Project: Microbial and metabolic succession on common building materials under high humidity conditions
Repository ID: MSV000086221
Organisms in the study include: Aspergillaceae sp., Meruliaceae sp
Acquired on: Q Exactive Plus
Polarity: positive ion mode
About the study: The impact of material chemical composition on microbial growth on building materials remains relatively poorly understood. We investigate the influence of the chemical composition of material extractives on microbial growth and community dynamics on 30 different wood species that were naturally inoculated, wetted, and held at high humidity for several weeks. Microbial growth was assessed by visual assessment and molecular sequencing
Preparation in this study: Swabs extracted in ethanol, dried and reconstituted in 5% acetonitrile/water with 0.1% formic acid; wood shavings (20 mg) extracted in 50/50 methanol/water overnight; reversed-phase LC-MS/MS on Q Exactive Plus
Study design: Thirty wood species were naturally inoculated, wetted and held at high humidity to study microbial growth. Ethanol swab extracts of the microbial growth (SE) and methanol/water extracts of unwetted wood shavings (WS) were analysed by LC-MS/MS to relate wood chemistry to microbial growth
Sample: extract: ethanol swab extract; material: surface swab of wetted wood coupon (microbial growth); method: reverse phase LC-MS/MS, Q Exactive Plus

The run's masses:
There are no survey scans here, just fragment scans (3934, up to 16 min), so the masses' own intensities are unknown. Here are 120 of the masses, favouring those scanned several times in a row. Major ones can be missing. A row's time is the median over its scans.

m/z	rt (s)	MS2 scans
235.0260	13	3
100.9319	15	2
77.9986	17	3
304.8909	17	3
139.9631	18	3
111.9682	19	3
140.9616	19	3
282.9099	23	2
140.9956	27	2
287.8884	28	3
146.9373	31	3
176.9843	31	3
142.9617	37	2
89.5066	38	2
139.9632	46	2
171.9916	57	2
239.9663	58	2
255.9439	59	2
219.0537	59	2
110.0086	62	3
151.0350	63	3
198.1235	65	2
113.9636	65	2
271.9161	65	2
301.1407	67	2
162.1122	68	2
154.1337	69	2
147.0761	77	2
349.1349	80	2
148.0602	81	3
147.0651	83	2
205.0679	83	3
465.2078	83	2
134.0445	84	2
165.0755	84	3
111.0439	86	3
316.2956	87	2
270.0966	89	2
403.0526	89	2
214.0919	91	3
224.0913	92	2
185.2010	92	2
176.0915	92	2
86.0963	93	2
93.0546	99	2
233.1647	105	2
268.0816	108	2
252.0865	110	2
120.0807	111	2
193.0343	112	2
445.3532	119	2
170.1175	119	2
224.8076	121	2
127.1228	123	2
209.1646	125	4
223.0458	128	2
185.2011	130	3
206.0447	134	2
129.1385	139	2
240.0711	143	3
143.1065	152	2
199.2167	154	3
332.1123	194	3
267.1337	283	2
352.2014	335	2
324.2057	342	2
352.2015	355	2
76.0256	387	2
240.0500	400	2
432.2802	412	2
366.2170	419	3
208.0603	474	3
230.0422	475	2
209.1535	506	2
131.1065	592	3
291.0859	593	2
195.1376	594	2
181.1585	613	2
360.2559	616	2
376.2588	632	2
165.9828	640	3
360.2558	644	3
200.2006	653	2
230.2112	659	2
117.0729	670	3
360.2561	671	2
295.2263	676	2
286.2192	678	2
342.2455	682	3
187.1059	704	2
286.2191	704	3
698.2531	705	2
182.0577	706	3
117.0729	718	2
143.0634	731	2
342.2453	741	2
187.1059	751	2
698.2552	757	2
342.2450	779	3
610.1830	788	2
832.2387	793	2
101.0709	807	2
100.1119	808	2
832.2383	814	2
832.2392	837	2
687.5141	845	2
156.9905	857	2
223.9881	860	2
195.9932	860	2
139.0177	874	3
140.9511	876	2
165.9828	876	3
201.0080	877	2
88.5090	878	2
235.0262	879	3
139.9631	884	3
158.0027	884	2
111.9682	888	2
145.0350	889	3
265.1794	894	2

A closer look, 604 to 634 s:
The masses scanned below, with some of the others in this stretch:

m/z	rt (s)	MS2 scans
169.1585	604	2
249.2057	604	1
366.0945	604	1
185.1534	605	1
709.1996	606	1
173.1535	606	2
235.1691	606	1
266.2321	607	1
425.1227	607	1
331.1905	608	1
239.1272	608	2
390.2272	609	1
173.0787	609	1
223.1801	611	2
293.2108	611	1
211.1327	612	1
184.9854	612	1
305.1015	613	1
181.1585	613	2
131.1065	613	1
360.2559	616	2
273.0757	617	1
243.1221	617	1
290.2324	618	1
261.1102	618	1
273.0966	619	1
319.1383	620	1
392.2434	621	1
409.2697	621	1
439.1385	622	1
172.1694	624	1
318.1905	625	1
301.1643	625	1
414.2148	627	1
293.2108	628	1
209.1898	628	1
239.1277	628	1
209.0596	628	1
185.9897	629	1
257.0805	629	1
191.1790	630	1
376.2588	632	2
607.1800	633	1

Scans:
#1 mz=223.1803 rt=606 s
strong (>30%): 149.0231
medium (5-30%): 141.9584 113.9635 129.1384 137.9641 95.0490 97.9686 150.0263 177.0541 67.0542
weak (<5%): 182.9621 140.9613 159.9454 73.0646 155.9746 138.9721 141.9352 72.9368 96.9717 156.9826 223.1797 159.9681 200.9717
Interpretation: Tentative composition C13H23N2O+. The call may need more than this one scan. Some main peaks are unassigned, so the spectrum may be mixed.

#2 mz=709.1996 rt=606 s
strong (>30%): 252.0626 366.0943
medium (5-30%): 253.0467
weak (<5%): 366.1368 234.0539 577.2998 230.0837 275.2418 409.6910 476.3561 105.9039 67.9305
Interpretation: Tentative composition C36H34N2NaO12+.
Peaks: 366.0943 C18H17NNaO6+; 253.0467 C13H10NaO4+; 252.0626 C13H11NNaO3+; 234.0539 C15H8NO2+

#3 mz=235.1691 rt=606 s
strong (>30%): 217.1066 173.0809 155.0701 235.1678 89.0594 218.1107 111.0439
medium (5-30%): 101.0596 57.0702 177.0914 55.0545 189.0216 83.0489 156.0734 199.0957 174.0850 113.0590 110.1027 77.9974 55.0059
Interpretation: Ion formula C15H23O2+; adduct and structure open. A better scan would help confirm this. Some main peaks are unassigned, so the spectrum may be mixed.

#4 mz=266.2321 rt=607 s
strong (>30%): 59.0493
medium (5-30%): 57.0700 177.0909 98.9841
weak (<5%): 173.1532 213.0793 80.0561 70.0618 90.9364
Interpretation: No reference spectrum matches. No confident formula. Low-mass fragments fit 59.0493 C3H7O+, 57.0700 C4H9+.

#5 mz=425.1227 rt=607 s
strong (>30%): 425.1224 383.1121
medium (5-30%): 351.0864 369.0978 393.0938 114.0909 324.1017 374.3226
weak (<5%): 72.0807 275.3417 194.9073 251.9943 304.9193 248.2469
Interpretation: Ion formula C23H21O8+; adduct and structure open. A better scan would help confirm this.
Peaks: 425.1224 C23H21O8+ (precursor); 383.1121 C21H19O7+ (loss of C2H2O); 351.0864 C20H15O6+ (loss of C3H6O2)

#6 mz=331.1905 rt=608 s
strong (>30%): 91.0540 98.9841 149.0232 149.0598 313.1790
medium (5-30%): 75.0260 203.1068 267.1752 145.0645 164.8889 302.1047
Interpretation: Tentative composition C20H27O4+.
Ranked candidates for C20H26O4 [M+H]+: 34% Carnosol, CC(C)c1cc2c(c(O)c1O)C13CCCC(C)(C)C1CC2OC3=O; 4% 15-Hydroxy-7-oxodehydroabietic acid, CC(C)(O)c1ccc2c(c1)C(=O)CC1C(C)(C(=O)O)CCCC21C; 62% other
Peaks: 313.1790 C20H25O3+ (loss of H2O); 203.1068 C13H15O2+; 149.0598 C9H9O2+; 149.0232 C8H5O3+; 145.0645 C10H9O+; 91.0540 C7H7+

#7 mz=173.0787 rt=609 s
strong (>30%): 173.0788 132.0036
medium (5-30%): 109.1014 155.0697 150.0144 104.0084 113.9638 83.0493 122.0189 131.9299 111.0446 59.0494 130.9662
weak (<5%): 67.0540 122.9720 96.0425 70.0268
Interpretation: Tentative composition C6H14NaO4+. The call may need more than this one scan.

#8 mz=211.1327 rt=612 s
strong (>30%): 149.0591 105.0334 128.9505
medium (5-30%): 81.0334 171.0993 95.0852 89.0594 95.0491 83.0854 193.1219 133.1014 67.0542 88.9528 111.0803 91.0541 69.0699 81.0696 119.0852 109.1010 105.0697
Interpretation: Ion C12H19O3+, likely [M+H]+ of C12H18O3; structure open.
Peaks: 193.1219 C12H17O2+ (loss of H2O); 149.0591 C9H9O2+; 133.1014 C10H13+ (loss of C2H6O3); 119.0852 C9H11+ (loss of C3H8O3); 111.0803 C7H11O+; 109.1010 C8H13+; 105.0697 C8H9+; 105.0334 C7H5O+; 95.0852 C7H11+; 95.0491 C6H7O+; 91.0541 C7H7+; 83.0854 C6H11+; 81.0696 C6H9+; 81.0334 C5H5O+; 69.0699 C5H9+; 67.0542 C5H7+

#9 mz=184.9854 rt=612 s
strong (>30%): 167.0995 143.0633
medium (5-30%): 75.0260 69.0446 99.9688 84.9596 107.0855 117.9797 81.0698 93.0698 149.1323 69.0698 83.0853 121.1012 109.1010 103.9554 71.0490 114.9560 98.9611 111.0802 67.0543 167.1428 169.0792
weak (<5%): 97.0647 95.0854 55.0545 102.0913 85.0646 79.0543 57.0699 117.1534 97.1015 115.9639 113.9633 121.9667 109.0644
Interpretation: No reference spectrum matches. No confident formula.

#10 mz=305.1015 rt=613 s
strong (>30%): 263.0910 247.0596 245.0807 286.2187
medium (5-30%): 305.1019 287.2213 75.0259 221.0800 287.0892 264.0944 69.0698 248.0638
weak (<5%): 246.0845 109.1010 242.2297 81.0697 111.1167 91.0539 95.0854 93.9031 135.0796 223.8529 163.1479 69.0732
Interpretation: [M+H]+ of C16H16O6; best candidate, uncertain: COc1cc(OC)c2c(O)c3c(cc2c1)OC(C)(O)CC3=O.
Ranked candidates for C16H16O6 [M+H]+: 53% COc1cc(OC)c2c(O)c3c(cc2c1)OC(C)(O)CC3=O; 47% other
Peaks: 305.1019 C16H17O6+ (precursor); 263.0910 C14H15O5+ (loss of C2H2O); 247.0596 C13H11O5+ (loss of C3H6O); 245.0807 C14H13O4+ (loss of C2H4O2); 221.0800 C12H13O4+ (loss of C4H4O2); 109.1010 C8H13+; 69.0698 C5H9+

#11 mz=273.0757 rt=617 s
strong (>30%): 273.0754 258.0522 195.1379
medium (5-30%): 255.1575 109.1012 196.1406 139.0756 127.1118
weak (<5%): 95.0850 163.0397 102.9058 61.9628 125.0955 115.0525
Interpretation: Ion C15H13O5+, likely [M+H]+ of C15H12O5; structure open.

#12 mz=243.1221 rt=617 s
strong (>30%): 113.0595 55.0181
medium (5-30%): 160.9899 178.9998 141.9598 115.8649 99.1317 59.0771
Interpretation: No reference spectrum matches. Formula candidates: C12H19O5+ 0.49. Low-mass fragments fit 113.0595 C6H9O2+, 55.0181 C3H3O+.

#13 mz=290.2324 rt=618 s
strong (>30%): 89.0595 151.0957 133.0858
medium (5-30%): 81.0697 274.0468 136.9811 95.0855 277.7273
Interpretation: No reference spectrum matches. No confident formula. Low-mass fragments fit 133.0858 C6H13O3+, 89.0595 C4H9O2+, 81.0697 C6H9+. Often a marker: 133.0858 (polyethylene glycol unit), 89.0595 (polyethylene glycol unit); isomers are possible.

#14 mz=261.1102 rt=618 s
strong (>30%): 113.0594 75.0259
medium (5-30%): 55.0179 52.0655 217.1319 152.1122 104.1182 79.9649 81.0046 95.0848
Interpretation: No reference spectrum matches. No confident formula. Low-mass fragments fit 113.0594 C6H9O2+, 104.1182 C4H14N3+, 55.0179 C3H3O+.

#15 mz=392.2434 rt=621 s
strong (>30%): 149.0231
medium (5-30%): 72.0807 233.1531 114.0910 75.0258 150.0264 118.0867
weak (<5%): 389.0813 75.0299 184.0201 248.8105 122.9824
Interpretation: Ion C22H34NO5+, likely [M+H]+ of C22H33NO5; structure open.
Ranked candidates for C22H33NO5 [M+H]+: 24% Berkedrimane A, CC(=O)NC(C(=O)OC1CCC(C)(C)C2CC=C3C(=O)OCC3C12C)C(C)C; 76% other
Peaks: 233.1531 C15H21O2+; 149.0231 C8H5O3+; 118.0867 C5H12NO2+; 114.0910 C6H12NO+; 72.0807 C4H10N+

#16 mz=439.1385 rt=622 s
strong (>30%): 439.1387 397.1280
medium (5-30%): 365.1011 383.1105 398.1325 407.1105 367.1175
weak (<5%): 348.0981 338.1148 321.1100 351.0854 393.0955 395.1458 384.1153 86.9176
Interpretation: Tentatively COc1cc2oc(=O)cc(OC)c2c(C)c1-c1c(OC)cc(C)c2c(OC)cc(=O)oc12 or a related isomer (C24H22O8, [M+H]+). Class: Coumarins and derivatives.
Peaks: 439.1387 C24H23O8+ (precursor); 397.1280 C22H21O7+ (loss of C2H2O); 367.1175 C21H19O6+ (loss of C3H4O2); 365.1011 C21H17O6+ (loss of C3H6O2)

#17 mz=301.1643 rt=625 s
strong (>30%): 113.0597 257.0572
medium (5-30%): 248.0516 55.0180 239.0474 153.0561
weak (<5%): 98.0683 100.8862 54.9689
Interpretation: Tentative composition C15H25O6+.
Ranked candidates for C15H24O6 [M+H]+: 33% 2-[2-(2-prop-2-enoyloxypropoxy)propoxy]propyl prop-2-enoate, C=CC(=O)OCC(C)OCC(C)OCC(C)OC(=O)C=C; 14% C=CC(=O)OCC(C)OCC(C)OC(C)COC(=O)C=C; 9% C=CC(=O)OC(C)COCC(C)OCC(C)OC(=O)C=C; 3% 3-[3-(3-prop-2-enoyloxypropoxy)propoxy]propyl prop-2-enoate, C=CC(=O)OCCCOCCCOCCCOC(=O)C=C; 41% other
Peaks: 113.0597 C6H9O2+; 55.0180 C3H3O+

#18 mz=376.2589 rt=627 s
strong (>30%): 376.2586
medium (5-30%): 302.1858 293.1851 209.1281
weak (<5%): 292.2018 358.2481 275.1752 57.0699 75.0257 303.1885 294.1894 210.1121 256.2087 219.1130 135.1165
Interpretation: Likely CC(C)(C)C(=O)Nc1cc(NC(=O)C(C)(C)C)cc(NC(=O)C(C)(C)C)c1 (C21H33N3O3, [M+H]+). Class: Benzene and substituted derivatives.
Ranked candidates for C21H33N3O3 [M+H]+: 76% CC(C)(C)C(=O)Nc1cc(NC(=O)C(C)(C)C)cc(NC(=O)C(C)(C)C)c1; 24% other
Peaks: 376.2586 C21H34N3O3+ (precursor); 358.2481 C21H32N3O2+ (loss of H2O); 302.1858 C17H24N3O2+ (loss of C4H10O); 293.1851 C16H25N2O3+ (loss of C5H9N); 292.2018 C16H26N3O2+ (piece *Nc1cc(NC(=O)C(C)(C)C)cc(NC(=O)C(C)(C)C)c1); 275.1752 C16H23N2O2+ (piece *c1cc(NC(=O)C(C)(C)C)cc(NC(=O)C(C)(C)C)c1); 209.1281 C11H17N2O2+; 57.0699 C4H9+ (piece *C(C)(C)C)

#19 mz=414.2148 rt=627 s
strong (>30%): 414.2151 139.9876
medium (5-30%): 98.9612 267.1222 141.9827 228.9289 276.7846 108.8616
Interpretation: Appears at about the same time as scan 18, and the two masses fit one molecule, C21H33N3O3, as [M+H]+ there and [M+K]+ here. [M+K]+ of C21H33N3O3; best candidate, uncertain: CC(C)(C)C(=O)Nc1cc(NC(=O)C(C)(C)C)cc(NC(=O)C(C)(C)C)c1. Another ion of the same compound would help confirm this.

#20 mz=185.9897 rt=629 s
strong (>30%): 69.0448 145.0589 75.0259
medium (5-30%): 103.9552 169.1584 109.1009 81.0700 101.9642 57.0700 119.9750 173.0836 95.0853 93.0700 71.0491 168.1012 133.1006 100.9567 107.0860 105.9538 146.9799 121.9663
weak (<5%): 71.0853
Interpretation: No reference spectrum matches. No confident formula.

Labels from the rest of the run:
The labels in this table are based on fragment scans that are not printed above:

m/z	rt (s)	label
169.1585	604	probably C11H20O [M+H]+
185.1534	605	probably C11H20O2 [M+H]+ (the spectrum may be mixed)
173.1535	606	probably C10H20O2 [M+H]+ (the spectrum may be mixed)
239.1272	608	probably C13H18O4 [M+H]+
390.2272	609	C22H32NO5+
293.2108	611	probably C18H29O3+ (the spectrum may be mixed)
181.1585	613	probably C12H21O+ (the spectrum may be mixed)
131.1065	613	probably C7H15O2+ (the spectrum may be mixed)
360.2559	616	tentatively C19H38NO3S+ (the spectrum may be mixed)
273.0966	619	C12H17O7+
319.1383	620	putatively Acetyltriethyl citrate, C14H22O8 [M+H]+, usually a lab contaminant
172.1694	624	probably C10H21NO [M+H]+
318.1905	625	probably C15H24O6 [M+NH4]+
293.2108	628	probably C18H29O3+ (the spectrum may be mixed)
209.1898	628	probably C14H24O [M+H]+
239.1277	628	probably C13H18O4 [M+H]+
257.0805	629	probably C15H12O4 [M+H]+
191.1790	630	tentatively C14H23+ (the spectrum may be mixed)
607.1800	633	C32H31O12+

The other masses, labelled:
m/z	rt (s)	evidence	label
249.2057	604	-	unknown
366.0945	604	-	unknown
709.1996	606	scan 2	tentatively C36H34N2NaO12+
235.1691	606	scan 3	probably C15H23O2+ (the spectrum may be mixed)
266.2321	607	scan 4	unknown
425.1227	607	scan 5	probably C23H21O8+
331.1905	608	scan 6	tentatively C20H27O4+
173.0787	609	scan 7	tentatively C6H14NaO4+
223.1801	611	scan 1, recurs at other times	tentatively C13H23N2O+ (the spectrum may be mixed) (perhaps background, or a peak's tail)
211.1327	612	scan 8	probably C12H18O3 [M+H]+
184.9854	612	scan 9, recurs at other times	unknown (perhaps background, or a peak's tail)
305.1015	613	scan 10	tentatively COc1cc(OC)c2c(O)c3c(cc2c1)OC(C)(O)CC3=O, C16H16O6 [M+H]+
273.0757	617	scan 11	probably C15H12O5 [M+H]+
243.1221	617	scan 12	unknown
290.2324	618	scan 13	unknown
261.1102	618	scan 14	unknown
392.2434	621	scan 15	probably C22H33NO5 [M+H]+
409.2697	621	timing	probably [M+NH4]+ of the molecule that gives 392.2434 (C22H33NO5)
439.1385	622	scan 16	tentatively COc1cc2oc(=O)cc(OC)c2c(C)c1-c1c(OC)cc(C)c2c(OC)cc(=O)oc12 or an isomer, C24H22O8 [M+H]+
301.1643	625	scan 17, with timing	probably [M+H]+ of the molecule that gives 318.1905 (C15H24O6)
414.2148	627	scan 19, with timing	probably [M+K]+ of the molecule that gives 376.2588 (C21H33N3O3), usually a lab contaminant
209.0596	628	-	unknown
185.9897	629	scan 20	unknown
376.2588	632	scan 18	likely CC(C)(C)C(=O)Nc1cc(NC(=O)C(C)(C)C)cc(NC(=O)C(C)(C)C)c1, C21H33N3O3 [M+H]+, usually a lab contaminant

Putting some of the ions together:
- At 621 s, 2 masses probably come from one molecule, C22H33NO5: 392.2434 [M+H]+ and 409.2697 [M+NH4]+.
- At 625 s, 2 masses probably come from one molecule, C15H24O6: 318.1905 [M+NH4]+ and 301.1643 [M+H]+.
- At 632 s, 2 masses probably come from one molecule, likely CC(C)(C)C(=O)Nc1cc(NC(=O)C(C)(C)C)cc(NC(=O)C(C)(C)C)c1 (C21H33N3O3), usually a lab contaminant: 376.2588 [M+H]+ and 414.2148 [M+K]+.